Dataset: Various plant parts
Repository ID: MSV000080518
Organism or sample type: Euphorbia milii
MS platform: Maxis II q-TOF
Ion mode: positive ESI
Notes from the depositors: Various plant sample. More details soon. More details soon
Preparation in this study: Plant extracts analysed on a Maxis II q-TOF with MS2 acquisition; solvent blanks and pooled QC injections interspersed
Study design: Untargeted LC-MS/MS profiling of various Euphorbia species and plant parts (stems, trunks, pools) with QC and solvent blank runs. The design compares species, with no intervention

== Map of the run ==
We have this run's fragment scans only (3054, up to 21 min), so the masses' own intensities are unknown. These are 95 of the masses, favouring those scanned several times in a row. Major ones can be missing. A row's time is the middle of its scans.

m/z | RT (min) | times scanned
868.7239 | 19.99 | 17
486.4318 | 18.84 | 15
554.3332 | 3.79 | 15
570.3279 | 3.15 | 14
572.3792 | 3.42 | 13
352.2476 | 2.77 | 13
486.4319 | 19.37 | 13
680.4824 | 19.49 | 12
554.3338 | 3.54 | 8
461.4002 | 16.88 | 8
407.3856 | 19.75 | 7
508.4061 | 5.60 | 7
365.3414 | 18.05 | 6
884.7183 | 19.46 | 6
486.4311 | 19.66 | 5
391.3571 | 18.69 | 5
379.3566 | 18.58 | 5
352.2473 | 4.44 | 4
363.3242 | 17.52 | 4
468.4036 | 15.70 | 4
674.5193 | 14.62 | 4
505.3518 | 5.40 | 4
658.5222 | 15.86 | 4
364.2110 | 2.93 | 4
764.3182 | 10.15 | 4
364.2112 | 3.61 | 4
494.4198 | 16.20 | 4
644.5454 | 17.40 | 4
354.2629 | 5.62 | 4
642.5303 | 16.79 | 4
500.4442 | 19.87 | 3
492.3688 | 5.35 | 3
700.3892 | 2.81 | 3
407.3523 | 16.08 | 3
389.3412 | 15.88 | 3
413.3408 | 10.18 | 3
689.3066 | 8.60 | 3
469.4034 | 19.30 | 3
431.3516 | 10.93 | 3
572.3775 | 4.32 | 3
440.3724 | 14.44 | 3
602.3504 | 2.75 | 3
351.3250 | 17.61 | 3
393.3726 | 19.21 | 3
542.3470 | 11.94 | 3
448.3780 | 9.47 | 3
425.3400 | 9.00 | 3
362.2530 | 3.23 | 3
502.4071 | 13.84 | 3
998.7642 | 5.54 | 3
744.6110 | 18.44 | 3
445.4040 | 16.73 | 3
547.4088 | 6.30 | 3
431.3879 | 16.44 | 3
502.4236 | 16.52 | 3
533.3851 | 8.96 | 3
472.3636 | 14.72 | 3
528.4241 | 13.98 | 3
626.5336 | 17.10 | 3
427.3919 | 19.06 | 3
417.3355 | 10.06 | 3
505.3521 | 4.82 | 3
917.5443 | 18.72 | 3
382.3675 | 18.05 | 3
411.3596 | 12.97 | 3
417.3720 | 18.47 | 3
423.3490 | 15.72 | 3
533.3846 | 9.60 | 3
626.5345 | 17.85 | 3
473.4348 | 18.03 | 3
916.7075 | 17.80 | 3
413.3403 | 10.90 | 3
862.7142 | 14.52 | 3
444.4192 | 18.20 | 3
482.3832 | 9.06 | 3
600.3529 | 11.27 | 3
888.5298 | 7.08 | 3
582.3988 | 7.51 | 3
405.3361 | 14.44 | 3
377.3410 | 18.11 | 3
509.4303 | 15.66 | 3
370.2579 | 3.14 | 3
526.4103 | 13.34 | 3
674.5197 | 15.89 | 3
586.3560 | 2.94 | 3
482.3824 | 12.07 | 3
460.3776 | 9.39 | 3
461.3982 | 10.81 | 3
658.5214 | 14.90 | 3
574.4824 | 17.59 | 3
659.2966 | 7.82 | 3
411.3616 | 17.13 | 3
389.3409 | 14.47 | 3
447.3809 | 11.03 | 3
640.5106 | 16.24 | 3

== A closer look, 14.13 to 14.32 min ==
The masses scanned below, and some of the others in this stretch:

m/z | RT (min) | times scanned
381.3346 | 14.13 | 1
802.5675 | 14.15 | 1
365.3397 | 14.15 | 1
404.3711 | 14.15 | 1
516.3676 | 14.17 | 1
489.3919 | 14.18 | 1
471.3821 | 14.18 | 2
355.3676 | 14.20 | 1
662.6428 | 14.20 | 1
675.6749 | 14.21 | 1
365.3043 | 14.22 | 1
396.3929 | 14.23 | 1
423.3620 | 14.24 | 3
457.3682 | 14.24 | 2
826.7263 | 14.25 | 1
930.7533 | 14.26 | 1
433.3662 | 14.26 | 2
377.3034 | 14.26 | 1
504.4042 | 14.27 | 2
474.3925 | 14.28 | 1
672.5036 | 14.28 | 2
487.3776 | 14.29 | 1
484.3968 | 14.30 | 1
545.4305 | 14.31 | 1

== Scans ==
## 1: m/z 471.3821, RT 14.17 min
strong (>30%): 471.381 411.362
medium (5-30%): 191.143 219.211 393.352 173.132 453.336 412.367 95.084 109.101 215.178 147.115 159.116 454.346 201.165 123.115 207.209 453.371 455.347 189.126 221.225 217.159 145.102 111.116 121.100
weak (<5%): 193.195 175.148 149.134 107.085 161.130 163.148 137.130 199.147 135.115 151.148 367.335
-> Ion formula probably C31H51O3+. Confidence 0.56.
Peaks: 95.084 C7H11+ | 107.085 C8H11+ | 109.101 C8H13+ | 111.116 C8H15+ | 123.115 C9H15+ | 135.115 C10H15+ | 145.102 C11H13+ | 147.115 C11H15+ | 151.148 C11H19+ | 159.116 C12H15+ | 163.148 C12H19+ | 173.132 C13H17+ | 175.148 C13H19+ | 189.126 C13H17O+ | 191.143 C13H19O+ | 193.195 C14H25+ | 199.147 C15H19+ | 201.165 C15H21+ | 207.209 C15H27+ | 215.178 C16H23+ | 217.159 C15H21O+ | 219.211 C16H27+ | 221.225 C16H29+ | 367.335 C27H43+ | 393.352 C29H45+ | 411.362 C29H47O+ | 453.371 C31H49O2+ | 455.347 C30H47O3+ | 471.381 precursor

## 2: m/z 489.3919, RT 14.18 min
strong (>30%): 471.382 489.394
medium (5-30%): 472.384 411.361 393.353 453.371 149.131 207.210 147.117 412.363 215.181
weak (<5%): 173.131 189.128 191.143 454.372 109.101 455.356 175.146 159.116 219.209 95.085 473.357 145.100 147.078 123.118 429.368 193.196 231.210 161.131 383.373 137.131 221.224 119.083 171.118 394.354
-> Ion formula probably C31H53O4+. Confidence 0.85.
Peaks: 109.101 C8H13+ | 147.117 C11H15+ | 173.131 C13H17+ | 189.128 C13H17O+ | 191.143 C13H19O+ | 207.210 C15H27+ | 215.181 C16H23+ | 393.353 C29H45+ | 411.361 C29H47O+ | 453.371 C31H49O2+ | 455.356 C30H47O3+ | 471.382 C31H51O3+ | 489.394 precursor

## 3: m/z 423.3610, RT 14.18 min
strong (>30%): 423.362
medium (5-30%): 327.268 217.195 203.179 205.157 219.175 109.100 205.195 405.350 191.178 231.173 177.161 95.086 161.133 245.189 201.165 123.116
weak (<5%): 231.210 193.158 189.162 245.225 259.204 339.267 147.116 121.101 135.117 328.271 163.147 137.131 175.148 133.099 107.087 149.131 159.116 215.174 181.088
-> Ion formula probably C30H47O+. Confidence 0.88.
Peaks: 95.086 C7H11+ | 107.087 C8H11+ | 109.100 C8H13+ | 123.116 C9H15+ | 135.117 C10H15+ | 137.131 C10H17+ | 147.116 C11H15+ | 159.116 C12H15+ | 163.147 C12H19+ | 175.148 C13H19+ | 189.162 C14H21+ | 191.178 C14H23+ | 193.158 C13H21O+ | 201.165 C15H21+ | 203.179 C15H23+ | 205.157 C14H21O+ | 205.195 C15H25+ | 217.195 C16H25+ | 219.175 C15H23O+ | 231.173 C16H23O+ | 231.210 C17H27+ | 245.189 C17H25O+ | 245.225 C18H29+ | 259.204 C18H27O+ | 327.268 C23H35O+ | 339.267 C24H35O+ | 405.350 C30H45+ | 423.362 precursor

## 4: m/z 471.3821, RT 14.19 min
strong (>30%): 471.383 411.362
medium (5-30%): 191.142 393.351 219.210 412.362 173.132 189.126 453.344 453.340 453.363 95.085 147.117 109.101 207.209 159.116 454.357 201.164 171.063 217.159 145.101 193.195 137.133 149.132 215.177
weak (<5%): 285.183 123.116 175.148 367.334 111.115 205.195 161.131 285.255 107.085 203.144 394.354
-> Ion formula probably C31H51O3+. Confidence 0.56.
Peaks: 95.085 C7H11+ | 107.085 C8H11+ | 109.101 C8H13+ | 111.115 C8H15+ | 123.116 C9H15+ | 137.133 C10H17+ | 145.101 C11H13+ | 147.117 C11H15+ | 159.116 C12H15+ | 173.132 C13H17+ | 175.148 C13H19+ | 189.126 C13H17O+ | 191.142 C13H19O+ | 193.195 C14H25+ | 201.164 C15H21+ | 203.144 C14H19O+ | 205.195 C15H25+ | 207.209 C15H27+ | 215.177 C16H23+ | 217.159 C15H21O+ | 219.210 C16H27+ | 285.183 C19H25O2+ | 285.255 C21H33+ | 367.334 C27H43+ | 393.351 C29H45+ | 411.362 C29H47O+ | 471.383 precursor

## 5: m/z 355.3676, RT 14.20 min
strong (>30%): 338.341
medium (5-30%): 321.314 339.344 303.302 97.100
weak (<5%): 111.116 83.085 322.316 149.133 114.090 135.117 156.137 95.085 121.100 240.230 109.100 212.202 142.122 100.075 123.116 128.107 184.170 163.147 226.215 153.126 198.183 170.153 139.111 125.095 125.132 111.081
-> Ion formula probably C22H47N2O+. Confidence 0.81.
Peaks: 83.085 C6H11+ | 97.100 C7H13+ | 111.116 C8H15+ | 338.341 C22H44NO+

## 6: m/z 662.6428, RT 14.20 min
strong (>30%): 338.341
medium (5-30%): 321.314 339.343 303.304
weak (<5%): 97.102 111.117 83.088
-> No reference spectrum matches. Formula candidates: C43H84NO3+ 0.69. Under C43H84NO3+: assigned ions: 338.341 C22H44NO+, 321.314 C22H41O+, 303.304 C22H39+.

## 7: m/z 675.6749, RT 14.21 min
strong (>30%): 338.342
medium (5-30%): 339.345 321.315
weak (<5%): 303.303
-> Ion formula C44H87N2O2+; adduct and structure open. Confidence 0.99. Class: Fatty Acyls.
Peaks: 321.315 C22H41O+ | 338.342 C22H44NO+

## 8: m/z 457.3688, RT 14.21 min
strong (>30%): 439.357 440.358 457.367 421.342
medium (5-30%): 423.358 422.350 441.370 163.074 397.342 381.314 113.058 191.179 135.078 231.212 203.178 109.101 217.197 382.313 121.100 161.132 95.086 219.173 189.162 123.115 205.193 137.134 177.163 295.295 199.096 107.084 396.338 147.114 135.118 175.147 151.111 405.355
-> Ion formula C30H49O3+; adduct and structure open. A better scan would help confirm this. Confidence 0.98.
Peaks: 95.086 C7H11+ | 107.084 C8H11+ | 109.101 C8H13+ | 113.058 C6H9O2+ | 123.115 C9H15+ | 135.078 C9H11O+ | 135.118 C10H15+ | 137.134 C10H17+ | 151.111 C10H15O+ | 163.074 C10H11O2+ | 175.147 C13H19+ | 177.163 C13H21+ | 189.162 C14H21+ | 191.179 C14H23+ | 203.178 C15H23+ | 205.193 C15H25+ | 217.197 C16H25+ | 219.173 C15H23O+ | 231.212 C17H27+ | 381.314 C27H41O+ | 397.342 C28H45O+ | 421.342 C30H45O+ | 439.357 C30H47O2+ | 457.367 precursor

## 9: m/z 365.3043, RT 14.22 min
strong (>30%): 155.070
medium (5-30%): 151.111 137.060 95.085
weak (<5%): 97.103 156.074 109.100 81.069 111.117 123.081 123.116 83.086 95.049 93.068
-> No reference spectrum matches. Formula candidates: C23H41O3+ 0.77. Under C23H41O3+: assigned product ions: 155.070 C8H11O3+, 151.111 C10H15O+, 137.060 C8H9O2+, 109.100 C8H13+, 97.103 C7H13+, 95.085 C7H11+.

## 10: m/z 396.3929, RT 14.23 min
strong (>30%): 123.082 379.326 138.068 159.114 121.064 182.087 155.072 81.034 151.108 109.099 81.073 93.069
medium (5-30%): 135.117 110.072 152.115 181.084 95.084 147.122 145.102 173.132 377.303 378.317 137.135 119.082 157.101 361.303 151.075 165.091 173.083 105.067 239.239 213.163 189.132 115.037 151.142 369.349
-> Ion formula probably C24H50N3O+. This ion alone may not settle the call.

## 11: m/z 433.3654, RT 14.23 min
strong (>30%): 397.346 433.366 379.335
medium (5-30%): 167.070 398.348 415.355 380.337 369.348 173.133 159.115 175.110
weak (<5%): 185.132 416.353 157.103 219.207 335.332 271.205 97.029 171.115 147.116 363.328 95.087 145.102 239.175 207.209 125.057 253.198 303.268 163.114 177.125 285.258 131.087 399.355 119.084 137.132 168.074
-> Ion formula C28H49O3+; adduct and structure open. Confidence 0.99. Class: Steroids and steroid derivatives.
Peaks: 159.115 C12H15+ | 167.070 C9H11O3+ | 173.133 C13H17+ | 175.110 C12H15O+ | 185.132 C14H17+ | 369.348 C27H45+ | 379.335 C28H43+ | 397.346 C28H45O+ | 415.355 C28H47O2+ | 433.366 precursor

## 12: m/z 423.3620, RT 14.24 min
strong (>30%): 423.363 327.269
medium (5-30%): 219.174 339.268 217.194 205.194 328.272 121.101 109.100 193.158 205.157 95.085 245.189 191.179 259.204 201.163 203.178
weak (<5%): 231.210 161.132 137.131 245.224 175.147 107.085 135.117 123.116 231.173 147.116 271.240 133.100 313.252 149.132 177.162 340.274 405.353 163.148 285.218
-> C30H47O+; most likely C30H46O as [M+H]+. No structure assigned. Confidence 0.85.
Peaks: 95.085 C7H11+ | 107.085 C8H11+ | 109.100 C8H13+ | 123.116 C9H15+ | 135.117 C10H15+ | 137.131 C10H17+ | 147.116 C11H15+ | 163.148 C12H19+ | 175.147 C13H19+ | 177.162 C13H21+ | 191.179 C14H23+ | 193.158 C13H21O+ | 201.163 C15H21+ | 203.178 C15H23+ | 205.157 C14H21O+ | 205.194 C15H25+ | 217.194 C16H25+ | 219.174 C15H23O+ | 231.173 C16H23O+ | 231.210 C17H27+ | 245.189 C17H25O+ | 245.224 C18H29+ | 259.204 C18H27O+ | 271.240 C20H31+ | 285.218 C20H29O+ | 313.252 C22H33O+ | 327.269 C23H35O+ | 339.268 C24H35O+ | 405.353 C30H45+ | 423.363 precursor

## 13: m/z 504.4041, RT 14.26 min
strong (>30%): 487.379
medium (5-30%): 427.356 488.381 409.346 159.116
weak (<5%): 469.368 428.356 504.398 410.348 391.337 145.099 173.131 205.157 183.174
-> Ion formula probably C31H54NO4+. Confidence 0.60.
Peaks: 159.116 C12H15+ | 409.346 C29H45O+ | 427.356 C29H47O2+ | 469.368 C31H49O3+ | 487.379 C31H51O4+ | 504.398 precursor

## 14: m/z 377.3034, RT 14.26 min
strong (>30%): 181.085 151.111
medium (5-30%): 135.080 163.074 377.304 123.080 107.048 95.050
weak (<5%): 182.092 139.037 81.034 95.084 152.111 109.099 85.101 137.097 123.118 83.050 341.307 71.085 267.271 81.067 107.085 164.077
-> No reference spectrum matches. Formula candidates: C24H41O3+ 0.87. Under C24H41O3+: peaks explained: 181.085 C10H13O3+, 163.074 C10H11O2+, 151.111 C10H15O+, 139.037 C7H7O3+, 135.080 C9H11O+, 123.080 C8H11O+, 107.048 C7H7O+, 95.050 C6H7O+, 81.034 C5H5O+.

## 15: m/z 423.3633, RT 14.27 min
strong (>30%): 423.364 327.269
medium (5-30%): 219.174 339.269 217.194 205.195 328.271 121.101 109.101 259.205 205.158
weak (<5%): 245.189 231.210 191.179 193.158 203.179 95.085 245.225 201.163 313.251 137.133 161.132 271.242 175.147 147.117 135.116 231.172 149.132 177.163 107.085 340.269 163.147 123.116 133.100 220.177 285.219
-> C30H47O+; most likely C30H46O as [M+H]+. No structure assigned. Confidence 0.85.
Peaks: 95.085 C7H11+ | 107.085 C8H11+ | 109.101 C8H13+ | 123.116 C9H15+ | 135.116 C10H15+ | 137.133 C10H17+ | 147.117 C11H15+ | 163.147 C12H19+ | 175.147 C13H19+ | 177.163 C13H21+ | 191.179 C14H23+ | 193.158 C13H21O+ | 201.163 C15H21+ | 203.179 C15H23+ | 205.158 C14H21O+ | 205.195 C15H25+ | 217.194 C16H25+ | 219.174 C15H23O+ | 231.172 C16H23O+ | 231.210 C17H27+ | 245.189 C17H25O+ | 245.225 C18H29+ | 259.205 C18H27O+ | 271.242 C20H31+ | 313.251 C22H33O+ | 327.269 C23H35O+ | 339.269 C24H35O+ | 423.364 precursor

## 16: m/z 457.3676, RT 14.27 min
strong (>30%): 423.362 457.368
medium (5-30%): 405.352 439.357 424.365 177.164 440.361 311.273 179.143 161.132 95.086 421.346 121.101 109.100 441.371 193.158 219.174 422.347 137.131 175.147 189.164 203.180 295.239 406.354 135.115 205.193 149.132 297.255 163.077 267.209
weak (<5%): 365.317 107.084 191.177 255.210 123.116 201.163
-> Ion formula C30H49O3+; adduct and structure open. A better scan would help confirm this.

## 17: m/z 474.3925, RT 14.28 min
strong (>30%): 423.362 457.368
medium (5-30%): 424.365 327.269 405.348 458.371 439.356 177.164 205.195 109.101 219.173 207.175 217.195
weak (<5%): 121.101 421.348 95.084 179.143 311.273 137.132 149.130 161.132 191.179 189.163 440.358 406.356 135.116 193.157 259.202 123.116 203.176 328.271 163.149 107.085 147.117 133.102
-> Ion formula C30H52NO3+; adduct and structure open.

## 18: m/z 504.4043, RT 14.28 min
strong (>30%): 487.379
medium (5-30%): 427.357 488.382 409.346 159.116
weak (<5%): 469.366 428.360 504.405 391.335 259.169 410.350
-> C31H54NO4+; most likely C31H50O4 as [M+NH4]+. No structure assigned. Confidence 0.79.
Peaks: 159.116 C12H15+ | 409.346 C29H45O+ | 427.357 C29H47O2+ | 487.379 C31H51O4+ | 504.405 precursor

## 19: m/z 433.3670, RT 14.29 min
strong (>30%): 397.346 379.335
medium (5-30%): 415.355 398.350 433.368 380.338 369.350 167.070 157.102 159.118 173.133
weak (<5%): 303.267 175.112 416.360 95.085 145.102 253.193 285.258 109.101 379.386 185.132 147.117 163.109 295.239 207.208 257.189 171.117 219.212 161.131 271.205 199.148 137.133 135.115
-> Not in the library, but it fragments like cholestan-6-oxo-3,5-diol (LMST01010126) (CC(C)CCCC(C)C1CCC2C3CC(=O)C4(O)CC(O)CCC4(C)C3CCC12C) offset by +14.0157 = +CH2. So [M+H]+ of C28H48O3. The formula is firmer than the structure.
Peaks: 95.085 C7H11+ | 109.101 C8H13+ | 135.115 C10H15+ | 137.133 C10H17+ | 145.102 C11H13+ | 147.117 C11H15+ | 157.102 C12H13+ | 159.118 C12H15+ | 171.117 C13H15+ | 173.133 C13H17+ | 175.112 C12H15O+ | 185.132 C14H17+ | 199.148 C15H19+ | 207.208 C15H27+ | 219.212 C16H27+ | 369.350 C27H45+ | 379.335 C28H43+ | 397.346 C28H45O+ | 415.355 C28H47O2+ | 433.368 precursor

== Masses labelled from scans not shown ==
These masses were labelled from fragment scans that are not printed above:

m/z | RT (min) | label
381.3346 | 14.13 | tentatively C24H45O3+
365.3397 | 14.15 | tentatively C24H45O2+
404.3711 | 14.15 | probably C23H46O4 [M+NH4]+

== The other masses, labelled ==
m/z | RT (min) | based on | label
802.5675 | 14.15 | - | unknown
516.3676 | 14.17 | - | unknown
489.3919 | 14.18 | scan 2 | tentatively C31H53O4+
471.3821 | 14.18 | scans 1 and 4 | tentatively C31H51O3+
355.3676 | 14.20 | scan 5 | tentatively C22H47N2O+
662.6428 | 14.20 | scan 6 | unknown
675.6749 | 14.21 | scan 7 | C44H87N2O2+
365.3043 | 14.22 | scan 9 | unknown
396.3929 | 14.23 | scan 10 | tentatively C24H50N3O+
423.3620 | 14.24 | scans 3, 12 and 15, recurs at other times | probably C30H46O [M+H]+ (perhaps background, or a peak's tail)
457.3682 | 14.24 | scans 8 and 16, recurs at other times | probably C30H49O3+ (perhaps background, or a peak's tail)
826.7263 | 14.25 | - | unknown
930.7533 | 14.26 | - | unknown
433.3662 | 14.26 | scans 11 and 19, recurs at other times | probably C28H48O3 [M+H]+ (perhaps background, or a peak's tail)
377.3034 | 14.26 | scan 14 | unknown
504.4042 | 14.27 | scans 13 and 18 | probably C31H50O4 [M+NH4]+
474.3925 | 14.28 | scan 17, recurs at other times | probably C30H52NO3+ (perhaps background, or a peak's tail)
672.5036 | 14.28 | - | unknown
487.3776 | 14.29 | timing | probably [M+H]+ of the molecule that gives 504.4042 (C31H50O4)
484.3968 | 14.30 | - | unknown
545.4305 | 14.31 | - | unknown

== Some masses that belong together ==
- At 14.27 min, 2 masses probably come from one molecule, C31H50O4: 504.4042 [M+NH4]+ and 487.3776 [M+H]+.